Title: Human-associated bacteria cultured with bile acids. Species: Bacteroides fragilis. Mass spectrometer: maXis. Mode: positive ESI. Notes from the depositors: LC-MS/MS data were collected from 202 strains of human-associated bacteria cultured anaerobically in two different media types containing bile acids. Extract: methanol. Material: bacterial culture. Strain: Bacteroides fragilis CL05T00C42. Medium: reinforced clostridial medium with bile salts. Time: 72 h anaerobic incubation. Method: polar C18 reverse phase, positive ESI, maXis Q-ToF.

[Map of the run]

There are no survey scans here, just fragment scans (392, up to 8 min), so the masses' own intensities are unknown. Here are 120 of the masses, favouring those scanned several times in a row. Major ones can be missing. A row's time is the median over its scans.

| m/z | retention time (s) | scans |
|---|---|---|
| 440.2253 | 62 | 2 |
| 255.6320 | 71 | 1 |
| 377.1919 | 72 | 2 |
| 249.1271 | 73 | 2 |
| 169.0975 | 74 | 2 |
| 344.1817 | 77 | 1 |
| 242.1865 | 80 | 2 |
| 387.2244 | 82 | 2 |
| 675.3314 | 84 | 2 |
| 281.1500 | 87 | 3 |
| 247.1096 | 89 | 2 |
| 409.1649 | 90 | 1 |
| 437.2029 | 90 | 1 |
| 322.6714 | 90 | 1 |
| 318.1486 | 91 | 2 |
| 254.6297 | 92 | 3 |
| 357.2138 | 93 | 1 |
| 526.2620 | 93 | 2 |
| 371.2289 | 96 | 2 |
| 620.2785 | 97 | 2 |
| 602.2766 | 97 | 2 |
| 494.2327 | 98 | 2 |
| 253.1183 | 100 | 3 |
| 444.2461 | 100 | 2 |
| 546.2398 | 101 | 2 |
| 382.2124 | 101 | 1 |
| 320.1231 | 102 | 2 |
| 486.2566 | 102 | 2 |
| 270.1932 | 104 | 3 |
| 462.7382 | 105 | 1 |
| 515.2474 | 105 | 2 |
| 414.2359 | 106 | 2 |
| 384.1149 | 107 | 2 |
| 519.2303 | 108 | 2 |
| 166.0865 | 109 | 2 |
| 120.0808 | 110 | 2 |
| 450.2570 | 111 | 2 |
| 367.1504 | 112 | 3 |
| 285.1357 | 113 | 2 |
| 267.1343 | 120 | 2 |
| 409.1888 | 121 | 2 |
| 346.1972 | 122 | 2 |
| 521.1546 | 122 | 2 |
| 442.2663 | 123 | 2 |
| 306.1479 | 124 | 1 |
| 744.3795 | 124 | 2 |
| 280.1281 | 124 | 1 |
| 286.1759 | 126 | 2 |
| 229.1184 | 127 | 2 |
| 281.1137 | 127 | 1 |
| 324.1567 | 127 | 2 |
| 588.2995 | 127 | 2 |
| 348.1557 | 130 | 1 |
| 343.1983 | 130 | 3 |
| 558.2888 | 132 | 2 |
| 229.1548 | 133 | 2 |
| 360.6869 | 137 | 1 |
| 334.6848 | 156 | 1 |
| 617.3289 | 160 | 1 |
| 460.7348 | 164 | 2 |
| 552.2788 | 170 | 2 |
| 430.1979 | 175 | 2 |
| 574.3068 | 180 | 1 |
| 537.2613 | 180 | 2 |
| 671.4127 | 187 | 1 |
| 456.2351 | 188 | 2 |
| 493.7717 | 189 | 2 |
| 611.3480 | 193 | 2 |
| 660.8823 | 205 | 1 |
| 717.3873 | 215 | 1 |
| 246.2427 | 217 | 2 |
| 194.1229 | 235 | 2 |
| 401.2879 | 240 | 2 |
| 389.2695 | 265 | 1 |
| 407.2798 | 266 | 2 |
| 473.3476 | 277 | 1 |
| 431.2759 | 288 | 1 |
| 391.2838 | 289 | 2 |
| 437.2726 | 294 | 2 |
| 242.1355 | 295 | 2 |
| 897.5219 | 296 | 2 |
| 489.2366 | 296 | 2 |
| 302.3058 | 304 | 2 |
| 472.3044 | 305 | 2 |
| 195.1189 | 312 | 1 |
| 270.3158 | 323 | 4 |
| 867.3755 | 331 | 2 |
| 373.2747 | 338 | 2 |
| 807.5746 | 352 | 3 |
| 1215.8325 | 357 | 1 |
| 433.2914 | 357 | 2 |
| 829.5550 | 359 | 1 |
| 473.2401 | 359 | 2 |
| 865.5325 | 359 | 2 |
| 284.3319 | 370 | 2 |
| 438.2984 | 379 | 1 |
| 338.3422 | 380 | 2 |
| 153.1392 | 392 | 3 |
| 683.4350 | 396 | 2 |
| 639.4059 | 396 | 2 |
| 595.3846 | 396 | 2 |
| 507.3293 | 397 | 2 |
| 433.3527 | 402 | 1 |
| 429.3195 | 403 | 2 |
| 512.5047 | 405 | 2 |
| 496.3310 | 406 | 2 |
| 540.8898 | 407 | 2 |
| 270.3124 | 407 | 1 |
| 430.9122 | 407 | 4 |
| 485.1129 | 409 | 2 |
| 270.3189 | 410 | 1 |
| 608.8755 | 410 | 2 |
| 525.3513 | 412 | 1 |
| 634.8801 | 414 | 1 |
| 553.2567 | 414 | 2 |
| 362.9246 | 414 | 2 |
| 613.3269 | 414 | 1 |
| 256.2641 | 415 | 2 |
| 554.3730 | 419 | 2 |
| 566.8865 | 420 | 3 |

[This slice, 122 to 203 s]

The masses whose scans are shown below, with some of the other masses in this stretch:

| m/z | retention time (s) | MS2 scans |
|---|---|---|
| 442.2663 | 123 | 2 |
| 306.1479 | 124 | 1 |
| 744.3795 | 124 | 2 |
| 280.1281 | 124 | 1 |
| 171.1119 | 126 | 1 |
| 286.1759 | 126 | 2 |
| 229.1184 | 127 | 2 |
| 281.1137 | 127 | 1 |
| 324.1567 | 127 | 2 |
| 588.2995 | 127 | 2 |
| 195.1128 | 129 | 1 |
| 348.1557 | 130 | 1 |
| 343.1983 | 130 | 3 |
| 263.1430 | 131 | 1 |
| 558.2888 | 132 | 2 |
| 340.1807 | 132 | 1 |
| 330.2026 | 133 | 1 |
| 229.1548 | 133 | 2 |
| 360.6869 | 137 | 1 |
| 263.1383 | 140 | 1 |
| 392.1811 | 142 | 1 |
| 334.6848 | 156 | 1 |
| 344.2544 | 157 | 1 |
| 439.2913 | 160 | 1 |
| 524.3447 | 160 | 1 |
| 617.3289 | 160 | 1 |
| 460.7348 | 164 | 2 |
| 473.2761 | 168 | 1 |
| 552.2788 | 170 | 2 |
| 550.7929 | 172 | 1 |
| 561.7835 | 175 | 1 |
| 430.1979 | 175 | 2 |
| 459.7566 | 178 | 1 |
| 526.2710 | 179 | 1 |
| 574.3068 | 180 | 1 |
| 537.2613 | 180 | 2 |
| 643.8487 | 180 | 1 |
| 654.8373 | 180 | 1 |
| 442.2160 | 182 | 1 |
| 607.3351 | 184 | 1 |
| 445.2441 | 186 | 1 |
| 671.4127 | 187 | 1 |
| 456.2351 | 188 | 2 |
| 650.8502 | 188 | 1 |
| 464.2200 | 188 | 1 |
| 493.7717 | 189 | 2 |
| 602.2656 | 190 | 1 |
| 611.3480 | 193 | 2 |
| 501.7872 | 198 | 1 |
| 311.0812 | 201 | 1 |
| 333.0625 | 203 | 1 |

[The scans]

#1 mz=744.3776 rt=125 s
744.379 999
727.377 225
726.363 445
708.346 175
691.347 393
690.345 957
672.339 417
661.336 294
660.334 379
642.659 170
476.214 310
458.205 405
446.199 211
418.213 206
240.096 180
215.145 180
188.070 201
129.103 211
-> Mass differences fit 3 H2O to 690.345. No confident formula. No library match.

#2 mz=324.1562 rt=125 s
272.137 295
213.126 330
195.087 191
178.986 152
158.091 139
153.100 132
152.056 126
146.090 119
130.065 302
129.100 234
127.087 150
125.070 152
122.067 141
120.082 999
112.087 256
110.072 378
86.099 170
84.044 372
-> Ion formula probably C18H23NNaO3+. This scan alone may not settle the call.

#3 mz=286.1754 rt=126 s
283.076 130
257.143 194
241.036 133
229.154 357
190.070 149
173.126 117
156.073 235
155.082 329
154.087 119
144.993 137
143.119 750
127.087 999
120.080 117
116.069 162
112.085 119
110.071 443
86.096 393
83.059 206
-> Ion C13H24N3O4+, likely [M+H]+ of C13H23N3O4; structure open. This scan alone may not settle the call.
Assigned peaks: 86.096 C5H12N+; 110.071 C5H8N3+; 120.080 C8H10N+; 127.087 C6H11N2O+; 143.119 C7H15N2O+; 154.087 C8H12NO2+; 155.082 C7H11N2O2+; 229.154 C11H21N2O3+ loss of C2H3NO
Ranked candidates for C13H23N3O4 [M+H]+: Gly-Pro-Ile, CCC(C)C(NC(=O)C1CCCN1C(=O)CN)C(=O)O (0.11); Gly-Pro-Leu, CC(C)CC(NC(=O)C1CCCN1C(=O)CN)C(=O)O (0.07); other (0.82)

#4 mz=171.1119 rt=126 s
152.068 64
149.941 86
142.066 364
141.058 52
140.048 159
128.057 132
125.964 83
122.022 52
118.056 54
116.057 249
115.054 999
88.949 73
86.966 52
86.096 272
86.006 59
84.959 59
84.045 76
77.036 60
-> The ion is C8H15N2O2+. This scan alone may not settle the call. Much of the strong signal is not assigned to this ion.

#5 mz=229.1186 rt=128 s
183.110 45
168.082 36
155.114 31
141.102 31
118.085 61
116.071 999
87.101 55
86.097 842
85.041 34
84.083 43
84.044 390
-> The ion is C10H17N2O4+. This scan alone may not settle the call.
Assigned peaks: 84.044 C4H6NO+; 86.097 C5H12N+; 116.071 C5H10NO2+

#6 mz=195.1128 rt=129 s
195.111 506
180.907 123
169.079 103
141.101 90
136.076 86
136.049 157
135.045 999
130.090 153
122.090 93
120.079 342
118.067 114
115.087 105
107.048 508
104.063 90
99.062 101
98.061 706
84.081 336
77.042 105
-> Possibly a dimer of the ion at 98.061. Fragments with one fitting formula: 115.087 C5H11N2O+, 84.081 C5H10N+. Commonly read as 84.081 (lysine or pipecolate immonium), though other structures fit. No confident formula. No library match.

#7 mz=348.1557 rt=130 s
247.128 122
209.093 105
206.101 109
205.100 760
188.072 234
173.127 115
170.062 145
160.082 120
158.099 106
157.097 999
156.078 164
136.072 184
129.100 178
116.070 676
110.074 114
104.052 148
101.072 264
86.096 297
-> Ion C17H22N3O5+, likely [M+H]+ of C17H21N3O5; structure open.
Assigned peaks: 86.096 C5H12N+; 101.072 C4H9N2O+; 116.070 C5H10NO2+; 136.072 C3H10N3O3+; 157.097 C7H13N2O2+; 188.072 C11H10NO2+; 209.093 C10H13N2O3+

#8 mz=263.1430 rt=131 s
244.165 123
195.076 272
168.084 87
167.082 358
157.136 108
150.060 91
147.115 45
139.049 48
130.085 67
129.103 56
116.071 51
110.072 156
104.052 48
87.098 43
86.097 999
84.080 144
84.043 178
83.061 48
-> Tentatively H-Ile-Met-OH, CCC(C)C(N)C(=O)NC(CCSC)C(=O)O or a related isomer (C11H22N2O3S, [M+H]+). Likely class: Carboxylic acids and derivatives.
Assigned peaks: 83.061 C4H7N2+; 86.097 C5H12N+; 104.052 C4H10NS+; 116.071 C5H10NO2+; 129.103 C6H13N2O+; 167.082 C8H11N2O2+

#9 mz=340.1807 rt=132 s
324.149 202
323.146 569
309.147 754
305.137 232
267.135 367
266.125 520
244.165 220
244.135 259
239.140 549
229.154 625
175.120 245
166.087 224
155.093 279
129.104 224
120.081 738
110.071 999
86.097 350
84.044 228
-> Fragments with one fitting formula: 120.081 C8H10N+, 86.097 C5H12N+, 84.044 C4H6NO+. Commonly read as 120.081 (phenylalanine immonium), 86.097 (leucine or isoleucine immonium), 84.044 (glutamate or glutamine fragment), though other structures fit. No confident formula. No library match.

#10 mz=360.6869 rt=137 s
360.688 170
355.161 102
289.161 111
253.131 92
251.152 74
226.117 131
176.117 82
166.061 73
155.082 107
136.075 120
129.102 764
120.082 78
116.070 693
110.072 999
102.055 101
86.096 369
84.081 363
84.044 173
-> Fragments with one fitting formula: 116.070 C5H10NO2+, 102.055 C4H8NO2+, 86.096 C5H12N+, 84.081 C5H10N+, 84.044 C4H6NO+. Commonly read as 86.096 (leucine or isoleucine immonium), 84.081 (lysine or pipecolate immonium), 84.044 (glutamate or glutamine fragment), though other structures fit. No confident formula. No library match.

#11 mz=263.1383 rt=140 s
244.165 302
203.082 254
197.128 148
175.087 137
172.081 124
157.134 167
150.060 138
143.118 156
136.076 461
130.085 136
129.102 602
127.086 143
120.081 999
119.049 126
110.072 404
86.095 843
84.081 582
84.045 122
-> Ion C14H19N2O3+, likely [M+H]+ of C14H18N2O3; structure open. This scan alone may not settle the call.
Assigned peaks: 84.045 C4H6NO+; 84.081 C5H10N+; 119.049 C8H7O+; 120.081 C8H10N+; 127.086 C6H11N2O+; 129.102 C6H13N2O+; 136.076 C8H10NO+; 143.118 C7H15N2O+; 175.087 C10H11N2O+ loss of C4H8O2; 197.128 C10H17N2O2+ loss of C4H2O; 203.082 C11H11N2O2+ loss of C3H8O
Ranked candidates for C14H18N2O3 [M+H]+: Prolylyphenylalanine, O=C(O)C(Cc1ccccc1)NC(=O)C1CCCN1 (0.24); other (0.76)

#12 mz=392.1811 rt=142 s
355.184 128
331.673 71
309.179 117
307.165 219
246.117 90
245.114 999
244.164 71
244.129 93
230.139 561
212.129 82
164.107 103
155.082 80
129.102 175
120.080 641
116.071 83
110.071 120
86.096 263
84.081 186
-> Ion formula probably C19H26N3O6+.
Assigned peaks: 84.081 C5H10N+; 86.096 C5H12N+; 110.071 C5H8N3+; 116.071 C5H10NO2+; 120.080 C8H10N+; 129.102 C6H13N2O+; 155.082 C7H11N2O2+; 164.107 C10H14NO+; 212.129 C11H18NO3+; 230.139 C11H20NO4+; 244.129 C10H18N3O4+; 245.114 C10H17N2O5+; 307.165 C16H23N2O4+ loss of C3H3NO2
Ranked candidates for C19H25N3O6 [M+H]+: NC(Cc1ccccc1)C(=O)N1CCC(C(=O)NC(CC(=O)O)C(=O)O)CC1 (0.19); Phe-Glu-Pro, NC(Cc1ccccc1)C(=O)NC(CCC(=O)O)C(=O)N1CCCC1C(=O)O (0.08); other (0.73)

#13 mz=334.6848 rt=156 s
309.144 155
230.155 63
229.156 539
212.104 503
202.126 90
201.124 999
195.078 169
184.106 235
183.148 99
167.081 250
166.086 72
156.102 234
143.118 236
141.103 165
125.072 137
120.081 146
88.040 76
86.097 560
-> Fragments with one fitting formula: 125.072 C6H9N2O+, 120.081 C8H10N+, 88.040 C3H6NO2+, 86.097 C5H12N+. Commonly read as 86.097 (leucine or isoleucine immonium), though other structures fit. No confident formula. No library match.

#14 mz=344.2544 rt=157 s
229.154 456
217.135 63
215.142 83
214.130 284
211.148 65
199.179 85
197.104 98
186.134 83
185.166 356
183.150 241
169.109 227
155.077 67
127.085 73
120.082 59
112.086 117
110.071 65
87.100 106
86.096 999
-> Ion formula probably C17H34N3O4+. This scan alone may not settle the call.
Assigned peaks: 86.096 C5H12N+; 110.071 C5H8N3+; 112.086 C5H10N3+; 211.148 C16H19+; 215.142 C15H19O+; 229.154 C11H21N2O3+

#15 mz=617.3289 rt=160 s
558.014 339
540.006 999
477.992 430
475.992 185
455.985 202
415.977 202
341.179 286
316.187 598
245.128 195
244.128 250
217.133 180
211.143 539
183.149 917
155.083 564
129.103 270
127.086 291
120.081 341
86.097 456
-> Ion C30H45N6O8+, likely [M+H]+ of C30H44N6O8; structure open.
Assigned peaks: 86.097 C5H12N+; 120.081 C8H10N+; 127.086 C6H11N2O+; 183.149 C10H19N2O+; 211.143 C11H19N2O2+; 217.133 C13H17N2O+; 245.128 C14H17N2O2+; 316.187 C14H26N3O5+
Ranked candidates for C30H44N6O8 [M+H]+: CCC(C)C(NC(=O)C1CCCN1C(=O)C(Cc1ccccc1)NC(=O)C1CCCN1C(=O)CN)C(=O)NC(CO)C(=O)O (in silico) (0.08); CC(C)CC(NC(=O)C1CCCN1C(=O)C(Cc1ccccc1)NC(=O)C1CCCN1C(=O)CN)C(=O)NC(CO)C(=O)O (in silico) (0.05); other (0.87)

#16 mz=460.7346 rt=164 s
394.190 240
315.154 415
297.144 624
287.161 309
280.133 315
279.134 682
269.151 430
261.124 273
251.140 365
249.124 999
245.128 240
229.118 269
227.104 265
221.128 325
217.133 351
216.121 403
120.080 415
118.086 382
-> Fragments with one fitting formula: 120.080 C8H10N+, 118.086 C5H12NO2+. Commonly read as 120.080 (phenylalanine immonium), though other structures fit. No confident formula. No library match.

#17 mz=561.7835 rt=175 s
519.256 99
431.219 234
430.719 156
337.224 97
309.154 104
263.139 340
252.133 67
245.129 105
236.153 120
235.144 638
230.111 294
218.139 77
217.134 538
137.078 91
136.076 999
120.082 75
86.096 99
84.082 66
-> Fragments with one fitting formula: 136.076 C8H10NO+, 86.096 C5H12N+, 84.082 C5H10N+. Commonly read as 136.076 (tyrosine immonium), though other structures fit. No confident formula. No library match.

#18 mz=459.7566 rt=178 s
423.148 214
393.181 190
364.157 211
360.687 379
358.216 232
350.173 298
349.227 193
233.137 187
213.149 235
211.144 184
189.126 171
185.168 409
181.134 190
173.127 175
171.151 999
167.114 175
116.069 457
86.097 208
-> Fragments with one fitting formula: 86.097 C5H12N+. Commonly read as 86.097 (leucine or isoleucine immonium), though other structures fit. No confident formula. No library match.

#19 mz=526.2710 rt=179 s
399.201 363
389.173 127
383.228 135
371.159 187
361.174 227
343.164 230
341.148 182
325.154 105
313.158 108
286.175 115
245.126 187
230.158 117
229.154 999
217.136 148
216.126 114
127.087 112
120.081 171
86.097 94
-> Fragments with one fitting formula: 127.087 C6H11N2O+, 120.081 C8H10N+, 86.097 C5H12N+. Commonly read as 120.081 (phenylalanine immonium), though other structures fit. No confident formula. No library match.

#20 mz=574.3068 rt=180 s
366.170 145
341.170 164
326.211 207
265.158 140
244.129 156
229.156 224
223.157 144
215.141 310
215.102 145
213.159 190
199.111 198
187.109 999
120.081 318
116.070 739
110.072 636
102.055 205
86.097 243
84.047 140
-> Fragments with one fitting formula: 120.081 C8H10N+, 102.055 C4H8NO2+, 86.097 C5H12N+. Commonly read as 120.081 (phenylalanine immonium), 86.097 (leucine or isoleucine immonium), though other structures fit. No confident formula. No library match.

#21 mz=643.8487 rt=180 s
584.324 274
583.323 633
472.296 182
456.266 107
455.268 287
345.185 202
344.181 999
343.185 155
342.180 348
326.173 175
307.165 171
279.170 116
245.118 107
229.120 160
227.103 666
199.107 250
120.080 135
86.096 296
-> Fragments with one fitting formula: 120.080 C8H10N+, 86.096 C5H12N+. Commonly read as 86.096 (leucine or isoleucine immonium), though other structures fit. No confident formula. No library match.

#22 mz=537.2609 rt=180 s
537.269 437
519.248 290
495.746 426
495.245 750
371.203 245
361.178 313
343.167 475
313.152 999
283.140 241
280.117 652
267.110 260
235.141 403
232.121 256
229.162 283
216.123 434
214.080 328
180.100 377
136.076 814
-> Mass differences fit H2O to 519.248. Fragments with one fitting formula: 136.076 C8H10NO+. Commonly read as 136.076 (tyrosine immonium), though other structures fit. No confident formula. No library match.

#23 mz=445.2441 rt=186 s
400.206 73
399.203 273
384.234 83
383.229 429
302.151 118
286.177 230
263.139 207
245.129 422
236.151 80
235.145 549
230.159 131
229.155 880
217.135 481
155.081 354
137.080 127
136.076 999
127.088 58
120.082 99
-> Mass differences fit C2H6O to 399.203. Ranked ion formulas (unconfirmed): C23H33N4O5+ 0.10. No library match.

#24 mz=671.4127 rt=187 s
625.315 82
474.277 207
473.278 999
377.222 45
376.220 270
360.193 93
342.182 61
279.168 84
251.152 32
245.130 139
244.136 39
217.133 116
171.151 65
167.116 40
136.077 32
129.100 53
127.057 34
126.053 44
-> Tentatively CC(C)CC(NC(=O)C(Cc1ccccc1)NC(=O)C1CCCN1C(=O)C1CCCN1C(=O)C(NC(=O)C(N)C(C)C)C(C)C)C(=O)O or a related isomer (C35H54N6O7, [M+H]+). Likely class: Polypeptides.
Assigned peaks: 217.133 C13H17N2O+; 245.130 C14H17N2O2+; 342.182 C19H24N3O3+; 360.193 C19H26N3O4+; 376.220 C15H30N5O6+; 473.278 C25H37N4O5+

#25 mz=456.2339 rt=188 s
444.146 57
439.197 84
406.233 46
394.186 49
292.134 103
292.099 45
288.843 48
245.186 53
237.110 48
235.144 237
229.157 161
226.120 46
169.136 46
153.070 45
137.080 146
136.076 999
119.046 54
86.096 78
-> Fragments with one fitting formula: 136.076 C8H10NO+, 86.096 C5H12N+. Commonly read as 136.076 (tyrosine immonium), though other structures fit. Ranked ion formulas (unconfirmed): C21H34N3O8+ 0.13. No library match.

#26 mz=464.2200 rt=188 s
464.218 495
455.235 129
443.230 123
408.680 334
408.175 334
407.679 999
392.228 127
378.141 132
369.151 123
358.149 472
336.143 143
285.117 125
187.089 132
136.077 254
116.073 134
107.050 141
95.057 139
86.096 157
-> Fragments with one fitting formula: 107.050 C7H7O+, 86.096 C5H12N+. Commonly read as 86.096 (leucine or isoleucine immonium), though other structures fit. No confident formula. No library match.

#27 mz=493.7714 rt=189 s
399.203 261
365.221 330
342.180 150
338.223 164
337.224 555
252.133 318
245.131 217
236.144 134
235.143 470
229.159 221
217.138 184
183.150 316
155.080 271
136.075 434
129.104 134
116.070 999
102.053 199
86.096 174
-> Fragments with one fitting formula: 116.070 C5H10NO2+, 86.096 C5H12N+. Commonly read as 86.096 (leucine or isoleucine immonium), though other structures fit. No confident formula. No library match.

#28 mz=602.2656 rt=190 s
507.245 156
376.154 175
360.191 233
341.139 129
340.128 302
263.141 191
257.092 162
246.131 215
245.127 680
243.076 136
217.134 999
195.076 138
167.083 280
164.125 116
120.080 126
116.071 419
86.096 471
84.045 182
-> Ion C29H40N5O7S+, likely [M+H]+ of C29H39N5O7S; structure open. This scan alone may not settle the call.
Assigned peaks: 84.045 C4H6NO+; 86.096 C5H12N+; 116.071 C5H10NO2+; 120.080 C8H10N+; 195.076 C9H11N2O3+; 217.134 C13H17N2O+; 507.245 C28H35N4O3S+ loss of CH5NO4
Ranked candidates for C29H39N5O7S [M+H]+: CSCCC(NC(=O)C1CCC(=O)N1)C(=O)N1CCCC1C(=O)NC(Cc1ccccc1)C(=O)N1CCCC1C(=O)O (in silico) (0.18); other (0.82)

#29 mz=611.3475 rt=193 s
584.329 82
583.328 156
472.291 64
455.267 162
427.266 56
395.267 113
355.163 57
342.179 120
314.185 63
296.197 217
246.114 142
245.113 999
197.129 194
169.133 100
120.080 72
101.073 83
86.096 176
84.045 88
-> Fragments with one fitting formula: 86.096 C5H12N+, 84.045 C4H6NO+. Commonly read as 86.096 (leucine or isoleucine immonium), though other structures fit. No confident formula. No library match.

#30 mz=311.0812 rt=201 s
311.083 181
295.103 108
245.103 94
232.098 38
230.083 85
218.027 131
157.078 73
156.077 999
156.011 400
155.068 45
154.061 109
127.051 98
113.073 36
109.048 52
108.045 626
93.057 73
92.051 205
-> [M+H]+ of C12H14N4O4S, probably Sulfadimethoxine, COc1cc(NS(=O)(=O)c2ccc(N)cc2)nc(OC)n1.
Assigned peaks: 108.045 C6H6NO+; 127.051 C5H7N2O2+; 154.061 C6H8N3O2+ from *Nc1cc(OC)nc(OC)n1; 156.011 C6H6NO2S+ from *S(=O)(=O)c1ccc(N)cc1; 156.077 C6H10N3O2+ from *Nc1cc(OC)nc(OC)n1; 218.027 C11H8NO2S+ loss of CH7N3O2; 245.103 C12H13N4O2+ loss of H2O2S; 311.083 precursor
Ranked candidates for C12H14N4O4S [M+H]+: Sulfadimethoxine, COc1cc(NS(=O)(=O)c2ccc(N)cc2)nc(OC)n1 (0.77); sulphamoprine, COc1cc(OC)nc(NS(=O)(=O)c2ccc(N)cc2)n1 (0.09); Sulfadoxine, COc1ncnc(NS(=O)(=O)c2ccc(N)cc2)c1OC (0.05); other (0.09)

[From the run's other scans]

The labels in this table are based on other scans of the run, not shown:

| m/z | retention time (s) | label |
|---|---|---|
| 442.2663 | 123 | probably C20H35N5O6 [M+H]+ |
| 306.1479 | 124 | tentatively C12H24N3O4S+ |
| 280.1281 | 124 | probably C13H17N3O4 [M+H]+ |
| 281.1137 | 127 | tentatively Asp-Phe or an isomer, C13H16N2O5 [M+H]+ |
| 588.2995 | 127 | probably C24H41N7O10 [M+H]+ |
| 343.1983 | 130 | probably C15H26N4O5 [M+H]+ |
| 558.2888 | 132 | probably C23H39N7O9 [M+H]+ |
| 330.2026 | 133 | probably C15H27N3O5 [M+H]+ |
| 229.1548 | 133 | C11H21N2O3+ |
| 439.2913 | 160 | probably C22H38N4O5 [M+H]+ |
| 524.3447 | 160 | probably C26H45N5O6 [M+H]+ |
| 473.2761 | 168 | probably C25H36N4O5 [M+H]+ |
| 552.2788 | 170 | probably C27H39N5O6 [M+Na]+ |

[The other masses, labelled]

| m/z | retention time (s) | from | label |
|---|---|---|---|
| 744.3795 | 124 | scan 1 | unknown |
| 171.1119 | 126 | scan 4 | probably C8H15N2O2+ (the spectrum may be mixed) |
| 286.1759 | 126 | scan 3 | probably C13H23N3O4 [M+H]+ |
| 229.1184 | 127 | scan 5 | probably C10H17N2O4+ |
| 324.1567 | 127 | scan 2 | tentatively C18H23NNaO3+ |
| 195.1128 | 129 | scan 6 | unknown |
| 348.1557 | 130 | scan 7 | probably C17H21N3O5 [M+H]+ |
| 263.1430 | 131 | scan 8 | tentatively H-Ile-Met-OH or an isomer, C11H22N2O3S [M+H]+ |
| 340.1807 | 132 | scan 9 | unknown |
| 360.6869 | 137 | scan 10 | unknown |
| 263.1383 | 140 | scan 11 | probably C14H18N2O3 [M+H]+ |
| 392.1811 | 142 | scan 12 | tentatively C19H26N3O6+ |
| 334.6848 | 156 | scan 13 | unknown |
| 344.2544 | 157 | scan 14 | tentatively C17H34N3O4+ |
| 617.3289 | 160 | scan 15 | probably C30H44N6O8 [M+H]+ |
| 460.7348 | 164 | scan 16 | unknown |
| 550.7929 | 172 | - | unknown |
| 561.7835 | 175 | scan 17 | unknown |
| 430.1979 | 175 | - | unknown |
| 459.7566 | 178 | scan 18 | unknown |
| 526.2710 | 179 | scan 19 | unknown |
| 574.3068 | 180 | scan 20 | unknown |
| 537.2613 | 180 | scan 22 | unknown |
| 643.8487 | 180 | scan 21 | unknown |
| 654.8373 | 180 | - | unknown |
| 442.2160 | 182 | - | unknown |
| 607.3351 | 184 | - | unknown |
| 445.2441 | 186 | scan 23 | unknown |
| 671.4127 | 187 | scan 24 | tentatively CC(C)CC(NC(=O)C(Cc1ccccc1)NC(=O)C1CCCN1C(=O)C1CCCN1C(=O)C(NC(=O)C(N)C(C)C)C(C)C)C(=O)O or an isomer, C35H54N6O7 [M+H]+ |
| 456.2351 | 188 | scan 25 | unknown |
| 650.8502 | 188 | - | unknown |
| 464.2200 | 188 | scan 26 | unknown |
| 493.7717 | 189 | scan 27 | unknown |
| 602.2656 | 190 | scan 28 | probably C29H39N5O7S [M+H]+ |
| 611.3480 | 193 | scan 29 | unknown |
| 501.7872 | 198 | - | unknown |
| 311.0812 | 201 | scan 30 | likely Sulfadimethoxine, C12H14N4O4S [M+H]+, often an added standard |
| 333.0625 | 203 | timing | probably [M+Na]+ of the molecule that gives 311.0812 (likely Sulfadimethoxine), often an added standard |

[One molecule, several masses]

- At 201 s, 2 masses probably come from one molecule, likely Sulfadimethoxine (C12H14N4O4S), often an added standard: 311.0812 [M+H]+ and 333.0625 [M+Na]+.